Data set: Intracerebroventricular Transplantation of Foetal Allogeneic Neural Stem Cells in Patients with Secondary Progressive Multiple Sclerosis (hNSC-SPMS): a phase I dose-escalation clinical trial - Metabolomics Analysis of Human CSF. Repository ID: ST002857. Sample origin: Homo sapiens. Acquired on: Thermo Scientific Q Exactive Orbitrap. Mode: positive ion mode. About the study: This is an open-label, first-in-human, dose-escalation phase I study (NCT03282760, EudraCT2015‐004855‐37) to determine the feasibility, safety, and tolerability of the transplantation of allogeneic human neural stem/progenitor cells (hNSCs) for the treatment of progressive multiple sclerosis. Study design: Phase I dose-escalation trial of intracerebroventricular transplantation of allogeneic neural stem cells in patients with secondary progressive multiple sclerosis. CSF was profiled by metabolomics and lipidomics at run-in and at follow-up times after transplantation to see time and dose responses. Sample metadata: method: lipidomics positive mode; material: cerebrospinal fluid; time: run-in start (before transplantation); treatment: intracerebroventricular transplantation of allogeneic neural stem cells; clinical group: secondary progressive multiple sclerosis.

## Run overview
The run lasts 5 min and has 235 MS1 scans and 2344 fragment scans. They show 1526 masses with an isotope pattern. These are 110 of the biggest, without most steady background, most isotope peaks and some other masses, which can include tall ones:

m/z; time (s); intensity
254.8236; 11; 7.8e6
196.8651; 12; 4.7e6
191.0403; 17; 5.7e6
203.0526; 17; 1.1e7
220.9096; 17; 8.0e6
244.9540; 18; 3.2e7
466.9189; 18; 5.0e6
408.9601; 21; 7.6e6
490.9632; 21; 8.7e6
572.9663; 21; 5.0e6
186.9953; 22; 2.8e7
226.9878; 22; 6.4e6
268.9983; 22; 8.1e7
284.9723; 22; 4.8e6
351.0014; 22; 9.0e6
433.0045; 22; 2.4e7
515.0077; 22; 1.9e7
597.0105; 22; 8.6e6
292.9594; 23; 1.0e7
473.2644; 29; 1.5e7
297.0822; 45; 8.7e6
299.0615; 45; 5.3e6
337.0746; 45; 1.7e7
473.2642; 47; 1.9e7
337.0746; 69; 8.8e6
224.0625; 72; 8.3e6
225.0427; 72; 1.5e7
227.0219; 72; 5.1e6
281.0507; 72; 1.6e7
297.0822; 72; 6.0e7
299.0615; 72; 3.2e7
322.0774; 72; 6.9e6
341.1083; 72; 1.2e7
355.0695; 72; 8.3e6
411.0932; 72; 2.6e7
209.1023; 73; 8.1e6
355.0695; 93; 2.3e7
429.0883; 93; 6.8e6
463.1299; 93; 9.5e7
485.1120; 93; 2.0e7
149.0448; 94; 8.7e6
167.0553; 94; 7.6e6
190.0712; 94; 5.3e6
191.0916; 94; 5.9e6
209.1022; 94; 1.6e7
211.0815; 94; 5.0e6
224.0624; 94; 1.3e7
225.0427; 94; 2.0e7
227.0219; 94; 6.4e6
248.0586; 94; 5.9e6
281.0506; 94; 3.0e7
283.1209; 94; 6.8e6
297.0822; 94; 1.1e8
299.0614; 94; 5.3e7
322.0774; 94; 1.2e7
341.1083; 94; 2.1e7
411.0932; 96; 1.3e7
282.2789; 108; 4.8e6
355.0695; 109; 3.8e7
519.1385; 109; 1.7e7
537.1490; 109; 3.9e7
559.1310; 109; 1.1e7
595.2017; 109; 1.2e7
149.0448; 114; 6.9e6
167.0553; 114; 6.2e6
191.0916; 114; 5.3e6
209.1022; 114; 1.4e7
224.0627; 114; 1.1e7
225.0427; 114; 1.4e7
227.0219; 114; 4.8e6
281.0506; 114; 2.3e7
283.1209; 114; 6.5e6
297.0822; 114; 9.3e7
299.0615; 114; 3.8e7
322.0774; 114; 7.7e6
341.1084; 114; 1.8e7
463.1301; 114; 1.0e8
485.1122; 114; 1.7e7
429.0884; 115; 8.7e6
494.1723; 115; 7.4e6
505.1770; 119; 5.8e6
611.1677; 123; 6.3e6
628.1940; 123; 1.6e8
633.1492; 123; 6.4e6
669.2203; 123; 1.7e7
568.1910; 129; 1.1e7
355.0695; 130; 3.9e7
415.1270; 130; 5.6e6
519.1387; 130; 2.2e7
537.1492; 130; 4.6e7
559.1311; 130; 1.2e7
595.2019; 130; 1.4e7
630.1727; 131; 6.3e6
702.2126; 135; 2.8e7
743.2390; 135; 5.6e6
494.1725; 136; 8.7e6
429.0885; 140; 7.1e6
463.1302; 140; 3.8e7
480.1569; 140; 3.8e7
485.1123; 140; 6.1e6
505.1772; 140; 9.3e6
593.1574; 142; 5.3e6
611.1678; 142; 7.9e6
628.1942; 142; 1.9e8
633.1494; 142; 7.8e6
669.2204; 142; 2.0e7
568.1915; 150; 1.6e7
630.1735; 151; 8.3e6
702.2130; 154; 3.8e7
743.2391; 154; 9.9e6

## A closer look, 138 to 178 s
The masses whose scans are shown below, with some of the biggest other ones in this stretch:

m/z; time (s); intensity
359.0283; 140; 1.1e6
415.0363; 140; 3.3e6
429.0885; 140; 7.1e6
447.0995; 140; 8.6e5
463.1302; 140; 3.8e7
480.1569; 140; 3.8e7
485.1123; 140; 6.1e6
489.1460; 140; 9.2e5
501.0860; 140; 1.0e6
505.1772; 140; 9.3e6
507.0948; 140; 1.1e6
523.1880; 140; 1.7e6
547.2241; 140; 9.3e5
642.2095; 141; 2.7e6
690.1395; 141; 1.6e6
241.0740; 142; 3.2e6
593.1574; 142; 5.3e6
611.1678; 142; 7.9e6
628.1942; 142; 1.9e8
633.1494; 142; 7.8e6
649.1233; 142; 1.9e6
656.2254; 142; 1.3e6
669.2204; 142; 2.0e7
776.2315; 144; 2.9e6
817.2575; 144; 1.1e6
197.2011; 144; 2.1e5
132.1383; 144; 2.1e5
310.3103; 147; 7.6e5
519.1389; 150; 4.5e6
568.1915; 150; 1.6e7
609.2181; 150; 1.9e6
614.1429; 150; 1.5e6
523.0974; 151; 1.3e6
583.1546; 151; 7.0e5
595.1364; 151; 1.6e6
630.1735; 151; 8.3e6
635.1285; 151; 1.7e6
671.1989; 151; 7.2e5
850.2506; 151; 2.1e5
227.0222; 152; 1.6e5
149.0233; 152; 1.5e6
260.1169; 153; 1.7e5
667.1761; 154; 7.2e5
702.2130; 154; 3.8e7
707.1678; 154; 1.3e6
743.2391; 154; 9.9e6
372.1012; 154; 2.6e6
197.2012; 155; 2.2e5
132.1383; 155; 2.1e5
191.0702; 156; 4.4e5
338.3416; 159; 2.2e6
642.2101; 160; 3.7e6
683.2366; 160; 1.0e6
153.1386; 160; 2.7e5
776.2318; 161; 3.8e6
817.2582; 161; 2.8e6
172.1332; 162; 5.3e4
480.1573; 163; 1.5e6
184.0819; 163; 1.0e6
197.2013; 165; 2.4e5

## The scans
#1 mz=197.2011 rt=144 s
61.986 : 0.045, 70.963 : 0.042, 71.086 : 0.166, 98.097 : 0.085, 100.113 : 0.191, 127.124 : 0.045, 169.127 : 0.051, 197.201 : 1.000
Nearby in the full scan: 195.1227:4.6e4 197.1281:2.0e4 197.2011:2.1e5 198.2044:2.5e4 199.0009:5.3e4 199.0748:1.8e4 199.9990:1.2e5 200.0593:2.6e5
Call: The ion is C12H25N2+. (p = 0.99).
Annotated peaks: 197.201: C12H25N2+ (precursor) | 127.124: C7H15N2+ (loss of C5H10) | 100.113: C6H14N+ (loss of C6H11N) | 98.097: C6H12N+ (loss of C6H13N) | 71.086: C5H11+

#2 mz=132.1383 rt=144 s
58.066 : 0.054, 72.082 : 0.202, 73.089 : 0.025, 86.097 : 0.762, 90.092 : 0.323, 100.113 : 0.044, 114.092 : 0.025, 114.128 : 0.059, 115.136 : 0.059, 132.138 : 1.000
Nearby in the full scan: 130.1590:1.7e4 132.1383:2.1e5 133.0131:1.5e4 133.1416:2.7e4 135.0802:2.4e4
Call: The ion is C7H18NO+. (p = 1.00).
Annotated peaks: 132.138: C7H18NO+ (precursor) | 114.128: C7H16N+ (loss of H2O) | 100.113: C6H14N+ (loss of CH4O) | 90.092: C4H12NO+ (loss of C3H6) | 86.097: C5H12N+ (loss of C2H6O) | 72.082: C4H10N+ (loss of C3H8O) | 58.066: C3H8N+ (loss of C4H10O)

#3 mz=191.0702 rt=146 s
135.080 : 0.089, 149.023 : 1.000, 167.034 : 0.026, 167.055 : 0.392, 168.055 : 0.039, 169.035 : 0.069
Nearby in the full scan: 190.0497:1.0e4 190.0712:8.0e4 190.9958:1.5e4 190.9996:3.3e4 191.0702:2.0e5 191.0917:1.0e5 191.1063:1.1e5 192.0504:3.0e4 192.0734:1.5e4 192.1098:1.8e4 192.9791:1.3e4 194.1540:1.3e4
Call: The ion is C11H11O3+. (p = 0.99).
Ranked candidates for C11H12O4 [M+H-H2O]+: 2-propoxycarbonylbenzoic acid, CCCOC(=O)c1ccccc1C(=O)O 40% | something else 60%
Annotated peaks: 149.023: C8H5O3+ (loss of C3H6) | 135.080: C9H11O+ (loss of C2O2)

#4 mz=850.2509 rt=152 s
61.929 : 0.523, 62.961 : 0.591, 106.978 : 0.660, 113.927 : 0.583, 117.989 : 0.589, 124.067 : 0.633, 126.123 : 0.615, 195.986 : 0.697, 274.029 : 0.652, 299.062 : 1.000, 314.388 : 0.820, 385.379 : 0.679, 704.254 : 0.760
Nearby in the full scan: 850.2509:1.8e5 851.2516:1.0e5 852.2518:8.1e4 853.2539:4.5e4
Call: Likely siloxane background ion. A better scan would help confirm this. (p = 0.93)

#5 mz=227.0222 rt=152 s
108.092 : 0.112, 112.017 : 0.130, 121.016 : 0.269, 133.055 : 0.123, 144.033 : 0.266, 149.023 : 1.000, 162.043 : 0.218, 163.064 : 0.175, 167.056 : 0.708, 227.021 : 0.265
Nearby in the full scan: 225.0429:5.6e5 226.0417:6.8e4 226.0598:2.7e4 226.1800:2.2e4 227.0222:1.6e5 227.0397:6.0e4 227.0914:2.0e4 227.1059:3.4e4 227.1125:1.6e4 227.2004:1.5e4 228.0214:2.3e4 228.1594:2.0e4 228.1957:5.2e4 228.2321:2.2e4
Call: Likely siloxane background ion. (p = 0.95) The spectrum may be mixed.

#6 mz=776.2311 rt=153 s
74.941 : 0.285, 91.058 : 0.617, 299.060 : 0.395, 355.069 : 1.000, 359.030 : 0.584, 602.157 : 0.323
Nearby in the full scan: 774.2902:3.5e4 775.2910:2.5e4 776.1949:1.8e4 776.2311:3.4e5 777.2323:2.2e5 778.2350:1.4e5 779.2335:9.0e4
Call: Likely siloxane background ion. (p = 0.95)

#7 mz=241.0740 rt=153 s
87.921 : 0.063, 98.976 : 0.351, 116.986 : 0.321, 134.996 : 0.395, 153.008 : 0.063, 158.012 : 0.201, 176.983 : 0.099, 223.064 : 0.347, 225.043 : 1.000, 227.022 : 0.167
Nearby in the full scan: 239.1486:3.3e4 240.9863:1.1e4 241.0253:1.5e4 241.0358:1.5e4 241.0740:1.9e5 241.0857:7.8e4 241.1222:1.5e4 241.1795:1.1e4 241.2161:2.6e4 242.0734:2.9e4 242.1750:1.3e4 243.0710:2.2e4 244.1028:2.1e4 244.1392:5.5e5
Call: Likely siloxane background ion. (p = 0.95)

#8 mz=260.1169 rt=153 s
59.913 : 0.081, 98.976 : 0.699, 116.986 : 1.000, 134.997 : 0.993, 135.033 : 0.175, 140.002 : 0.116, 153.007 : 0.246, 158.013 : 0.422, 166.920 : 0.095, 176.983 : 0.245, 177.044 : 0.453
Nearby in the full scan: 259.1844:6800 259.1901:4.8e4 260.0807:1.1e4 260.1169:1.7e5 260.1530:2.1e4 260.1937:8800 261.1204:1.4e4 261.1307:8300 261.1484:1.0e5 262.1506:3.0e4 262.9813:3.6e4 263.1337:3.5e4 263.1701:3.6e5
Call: Reads as calcium adduct ion (CaC10H22NO4+). (p = 0.93)

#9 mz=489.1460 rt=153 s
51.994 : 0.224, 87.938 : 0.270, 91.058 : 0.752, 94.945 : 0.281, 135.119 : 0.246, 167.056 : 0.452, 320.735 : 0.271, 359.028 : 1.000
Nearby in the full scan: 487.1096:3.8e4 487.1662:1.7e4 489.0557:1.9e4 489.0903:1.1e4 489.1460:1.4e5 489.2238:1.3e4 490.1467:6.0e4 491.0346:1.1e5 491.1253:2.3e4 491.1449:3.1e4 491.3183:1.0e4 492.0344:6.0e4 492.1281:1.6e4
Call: Likely siloxane background ion. (p = 0.95)

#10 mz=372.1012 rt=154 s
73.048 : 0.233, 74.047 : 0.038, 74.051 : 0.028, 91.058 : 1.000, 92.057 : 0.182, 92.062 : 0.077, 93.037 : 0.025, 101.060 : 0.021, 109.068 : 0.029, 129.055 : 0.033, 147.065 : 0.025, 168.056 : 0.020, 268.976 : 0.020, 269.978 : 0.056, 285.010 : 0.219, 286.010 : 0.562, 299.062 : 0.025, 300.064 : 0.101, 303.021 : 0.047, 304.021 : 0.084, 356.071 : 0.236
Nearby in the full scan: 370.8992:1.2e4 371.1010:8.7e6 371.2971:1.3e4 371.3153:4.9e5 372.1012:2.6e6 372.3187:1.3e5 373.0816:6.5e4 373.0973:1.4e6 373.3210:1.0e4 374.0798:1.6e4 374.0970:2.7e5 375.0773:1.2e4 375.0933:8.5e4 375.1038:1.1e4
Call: Candidate ion formulas, none certain: C18H18N3O4S+ 0.25.

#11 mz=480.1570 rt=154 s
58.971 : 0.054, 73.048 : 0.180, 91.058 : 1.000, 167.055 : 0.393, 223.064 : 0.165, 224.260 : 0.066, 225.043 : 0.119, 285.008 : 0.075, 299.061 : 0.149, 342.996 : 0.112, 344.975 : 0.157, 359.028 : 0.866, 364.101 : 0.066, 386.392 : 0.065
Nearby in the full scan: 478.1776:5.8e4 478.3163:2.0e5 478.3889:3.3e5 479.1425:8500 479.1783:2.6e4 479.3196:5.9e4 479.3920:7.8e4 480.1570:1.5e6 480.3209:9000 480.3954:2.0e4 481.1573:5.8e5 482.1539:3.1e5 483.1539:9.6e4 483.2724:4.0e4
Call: Likely siloxane background ion. (p = 0.95)

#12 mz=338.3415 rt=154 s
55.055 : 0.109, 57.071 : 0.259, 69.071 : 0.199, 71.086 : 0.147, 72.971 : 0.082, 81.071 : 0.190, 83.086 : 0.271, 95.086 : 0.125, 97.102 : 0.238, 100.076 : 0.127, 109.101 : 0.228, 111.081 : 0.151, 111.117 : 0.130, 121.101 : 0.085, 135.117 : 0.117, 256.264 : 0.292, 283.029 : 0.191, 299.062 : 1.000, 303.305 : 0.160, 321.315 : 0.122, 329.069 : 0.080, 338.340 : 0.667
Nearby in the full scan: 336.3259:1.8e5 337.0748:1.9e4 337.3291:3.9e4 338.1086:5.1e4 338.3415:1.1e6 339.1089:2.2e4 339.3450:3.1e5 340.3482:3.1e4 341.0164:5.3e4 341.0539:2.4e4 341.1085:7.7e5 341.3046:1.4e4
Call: Precursor loses NH3 to 321.315, H2O + NH3 to 303.305.

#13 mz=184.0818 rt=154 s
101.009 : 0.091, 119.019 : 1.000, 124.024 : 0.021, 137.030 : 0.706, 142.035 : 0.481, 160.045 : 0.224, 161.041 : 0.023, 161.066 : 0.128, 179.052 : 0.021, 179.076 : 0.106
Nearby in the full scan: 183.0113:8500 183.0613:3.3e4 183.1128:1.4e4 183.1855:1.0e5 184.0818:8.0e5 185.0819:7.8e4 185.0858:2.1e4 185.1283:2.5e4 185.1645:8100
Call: Reads as magnesium adduct ion (MgC7H14NO3+). (p = 0.67)

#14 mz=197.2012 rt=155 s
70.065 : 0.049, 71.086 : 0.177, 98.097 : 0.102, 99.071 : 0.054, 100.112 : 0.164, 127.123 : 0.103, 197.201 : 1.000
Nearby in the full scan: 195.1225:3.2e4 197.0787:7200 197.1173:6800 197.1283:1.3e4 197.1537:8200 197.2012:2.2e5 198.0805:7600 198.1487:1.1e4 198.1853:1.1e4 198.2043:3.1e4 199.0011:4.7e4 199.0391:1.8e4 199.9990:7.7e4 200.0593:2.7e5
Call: The ion is C12H25N2+. (p = 0.99).
Annotated peaks: 197.201: C12H25N2+ (precursor) | 127.123: C7H15N2+ (loss of C5H10) | 100.112: C6H14N+ (loss of C6H11N) | 98.097: C6H12N+ (loss of C6H13N) | 71.086: C5H11+ | 70.065: C4H8N+

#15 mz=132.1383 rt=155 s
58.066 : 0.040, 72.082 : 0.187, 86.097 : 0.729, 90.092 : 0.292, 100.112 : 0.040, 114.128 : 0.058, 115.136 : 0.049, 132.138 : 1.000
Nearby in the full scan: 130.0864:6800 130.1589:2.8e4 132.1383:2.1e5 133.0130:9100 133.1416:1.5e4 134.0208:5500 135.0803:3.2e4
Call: The ion is C7H18NO+. (p = 1.00). Likely class: Organonitrogen compounds.
Annotated peaks: 132.138: C7H18NO+ (precursor) | 114.128: C7H16N+ (loss of H2O) | 100.112: C6H14N+ (loss of CH4O) | 90.092: C4H12NO+ (loss of C3H6) | 86.097: C5H12N+ (loss of C2H6O) | 72.082: C4H10N+ (loss of C3H8O) | 58.066: C3H8N+ (loss of C4H10O)

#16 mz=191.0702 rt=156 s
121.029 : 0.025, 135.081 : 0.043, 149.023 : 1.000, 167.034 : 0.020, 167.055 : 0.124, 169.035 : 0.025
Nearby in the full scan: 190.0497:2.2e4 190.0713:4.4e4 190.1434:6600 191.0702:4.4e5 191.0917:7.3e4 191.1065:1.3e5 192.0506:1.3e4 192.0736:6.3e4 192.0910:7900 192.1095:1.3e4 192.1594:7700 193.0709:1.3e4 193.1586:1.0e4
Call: The ion is C11H11O3+. (p = 0.99).
Ranked candidates for C11H12O4 [M+H-H2O]+: 2-propoxycarbonylbenzoic acid, CCCOC(=O)c1ccccc1C(=O)O 40% | something else 60%
Annotated peaks: 149.023: C8H5O3+ (loss of C3H6) | 135.081: C9H11O+ (loss of C2O2)

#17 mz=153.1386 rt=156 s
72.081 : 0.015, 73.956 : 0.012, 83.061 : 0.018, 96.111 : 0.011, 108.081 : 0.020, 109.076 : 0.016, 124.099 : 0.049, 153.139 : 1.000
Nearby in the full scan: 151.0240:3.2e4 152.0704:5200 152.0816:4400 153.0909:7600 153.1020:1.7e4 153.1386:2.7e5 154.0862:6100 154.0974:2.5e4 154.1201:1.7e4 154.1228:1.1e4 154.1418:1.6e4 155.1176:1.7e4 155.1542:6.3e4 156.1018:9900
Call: The ion is C9H17N2+. (p = 0.99).
Annotated peaks: 153.139: C9H17N2+ (precursor) | 109.076: C6H9N2+ (loss of C3H8) | 108.081: C7H10N+ (loss of C2H7N) | 83.061: C4H7N2+ (loss of C5H10) | 72.081: C4H10N+ (loss of C5H7N)

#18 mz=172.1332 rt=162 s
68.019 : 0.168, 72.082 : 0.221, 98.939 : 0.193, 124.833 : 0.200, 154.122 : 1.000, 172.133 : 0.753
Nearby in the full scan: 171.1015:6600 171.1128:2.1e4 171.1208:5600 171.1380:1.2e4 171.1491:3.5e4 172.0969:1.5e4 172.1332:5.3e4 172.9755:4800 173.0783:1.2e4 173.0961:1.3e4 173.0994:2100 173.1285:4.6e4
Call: The ion is C9H18NO2+. (p = 0.97).
Annotated peaks: 172.133: C9H18NO2+ (precursor) | 154.122: C9H16NO+ (loss of H2O) | 72.082: C4H10N+

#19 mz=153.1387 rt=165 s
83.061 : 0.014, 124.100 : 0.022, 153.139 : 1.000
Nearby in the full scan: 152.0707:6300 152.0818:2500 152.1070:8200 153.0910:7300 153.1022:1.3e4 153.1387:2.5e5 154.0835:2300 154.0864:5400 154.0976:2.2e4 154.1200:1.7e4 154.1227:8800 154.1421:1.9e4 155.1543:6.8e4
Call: The ion is C9H17N2+. (p = 1.00).
Annotated peaks: 153.139: C9H17N2+ (precursor) | 83.061: C4H7N2+ (loss of C5H10)

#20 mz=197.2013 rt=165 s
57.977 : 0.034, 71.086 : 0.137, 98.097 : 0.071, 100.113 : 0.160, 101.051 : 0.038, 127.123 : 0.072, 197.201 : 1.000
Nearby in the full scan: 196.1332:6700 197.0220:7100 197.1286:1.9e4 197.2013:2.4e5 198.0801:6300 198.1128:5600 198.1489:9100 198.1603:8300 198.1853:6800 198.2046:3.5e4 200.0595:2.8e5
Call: The ion is C12H25N2+. (p = 0.99).
Annotated peaks: 197.201: C12H25N2+ (precursor) | 127.123: C7H15N2+ (loss of C5H10) | 100.113: C6H14N+ (loss of C6H11N) | 98.097: C6H12N+ (loss of C6H13N) | 71.086: C5H11+

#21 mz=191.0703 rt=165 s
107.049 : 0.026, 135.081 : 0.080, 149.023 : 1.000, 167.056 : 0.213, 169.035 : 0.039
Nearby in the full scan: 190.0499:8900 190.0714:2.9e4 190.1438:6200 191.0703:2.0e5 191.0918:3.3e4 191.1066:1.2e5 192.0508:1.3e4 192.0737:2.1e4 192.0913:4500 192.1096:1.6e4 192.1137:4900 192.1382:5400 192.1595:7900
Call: The ion is C11H11O3+. (p = 0.99).
Annotated peaks: 149.023: C8H5O3+ (loss of C3H6) | 135.081: C9H11O+ (loss of C2O2)

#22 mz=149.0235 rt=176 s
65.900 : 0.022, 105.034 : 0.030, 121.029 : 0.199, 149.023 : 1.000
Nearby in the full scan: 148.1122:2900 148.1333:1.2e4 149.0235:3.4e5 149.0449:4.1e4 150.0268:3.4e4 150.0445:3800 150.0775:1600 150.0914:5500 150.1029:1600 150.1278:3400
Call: The ion is C8H5O3+. (p = 0.98).
Annotated peaks: 149.023: C8H5O3+ (precursor) | 121.029: C7H5O2+ (loss of CO) | 105.034: C7H5O+ (loss of CO2)

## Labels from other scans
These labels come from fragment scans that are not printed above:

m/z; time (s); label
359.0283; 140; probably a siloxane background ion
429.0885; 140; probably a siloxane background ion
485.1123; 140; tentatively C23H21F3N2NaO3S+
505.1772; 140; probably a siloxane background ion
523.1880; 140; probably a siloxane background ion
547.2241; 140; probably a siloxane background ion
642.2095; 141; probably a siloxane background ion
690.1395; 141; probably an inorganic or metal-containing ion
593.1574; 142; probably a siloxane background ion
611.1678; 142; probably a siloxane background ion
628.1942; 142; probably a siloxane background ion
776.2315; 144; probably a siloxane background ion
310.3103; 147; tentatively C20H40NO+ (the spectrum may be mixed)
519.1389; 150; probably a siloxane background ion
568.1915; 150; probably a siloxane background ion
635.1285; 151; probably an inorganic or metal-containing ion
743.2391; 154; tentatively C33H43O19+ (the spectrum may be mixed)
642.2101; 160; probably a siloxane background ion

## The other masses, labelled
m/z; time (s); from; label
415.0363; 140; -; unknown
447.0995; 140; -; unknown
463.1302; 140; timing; probably [M+H]+ of the molecule that gives 485.1123 (tentatively C23H21F3N2O3S)
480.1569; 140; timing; probably [M+NH4]+ of the molecule that gives 485.1123 (tentatively C23H21F3N2O3S)
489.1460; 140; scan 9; probably a siloxane background ion
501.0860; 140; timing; probably [M+K]+ of the molecule that gives 485.1123 (tentatively C23H21F3N2O3S)
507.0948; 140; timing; probably [M+2Na-H]+ of the molecule that gives 485.1123 (tentatively C23H21F3N2O3S)
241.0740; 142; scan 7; probably a siloxane background ion
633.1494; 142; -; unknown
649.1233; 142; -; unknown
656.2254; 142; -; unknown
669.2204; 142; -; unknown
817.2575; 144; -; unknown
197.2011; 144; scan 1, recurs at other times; C12H25N2+ (perhaps background, or a peak's tail)
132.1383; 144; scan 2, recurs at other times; C7H18NO+ (perhaps background, or a peak's tail)
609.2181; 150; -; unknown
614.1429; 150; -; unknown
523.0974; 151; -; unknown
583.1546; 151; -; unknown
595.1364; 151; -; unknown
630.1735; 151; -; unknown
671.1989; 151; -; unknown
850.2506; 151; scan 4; probably a siloxane background ion
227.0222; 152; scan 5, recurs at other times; probably a siloxane background ion (perhaps background, or a peak's tail)
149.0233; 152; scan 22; C8H5O3+
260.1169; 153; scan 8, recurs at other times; probably a calcium adduct ion (perhaps background, or a peak's tail)
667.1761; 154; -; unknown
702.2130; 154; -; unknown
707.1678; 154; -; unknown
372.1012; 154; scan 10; unknown
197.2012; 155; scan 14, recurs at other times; C12H25N2+ (perhaps background, or a peak's tail)
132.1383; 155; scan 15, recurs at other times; C7H18NO+ (perhaps background, or a peak's tail)
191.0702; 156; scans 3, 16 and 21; C11H11O3+
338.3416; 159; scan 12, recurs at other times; unknown (perhaps background, or a peak's tail)
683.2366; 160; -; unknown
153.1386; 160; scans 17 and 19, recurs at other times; C9H17N2+ (perhaps background, or a peak's tail)
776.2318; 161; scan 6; probably a siloxane background ion
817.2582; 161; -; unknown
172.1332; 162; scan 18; C9H18NO2+
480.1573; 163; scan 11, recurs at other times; probably a siloxane background ion (perhaps background, or a peak's tail)
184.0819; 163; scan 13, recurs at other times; probably a magnesium adduct ion (perhaps background, or a peak's tail)
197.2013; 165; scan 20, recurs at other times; C12H25N2+ (perhaps background, or a peak's tail)

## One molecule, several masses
- At 140 s, 5 masses probably come from one molecule, C23H21F3N2O3S: 485.1123 [M+Na]+, 463.1302 [M+H]+, 480.1569 [M+NH4]+, 501.0860 [M+K]+ and 507.0948 [M+2Na-H]+.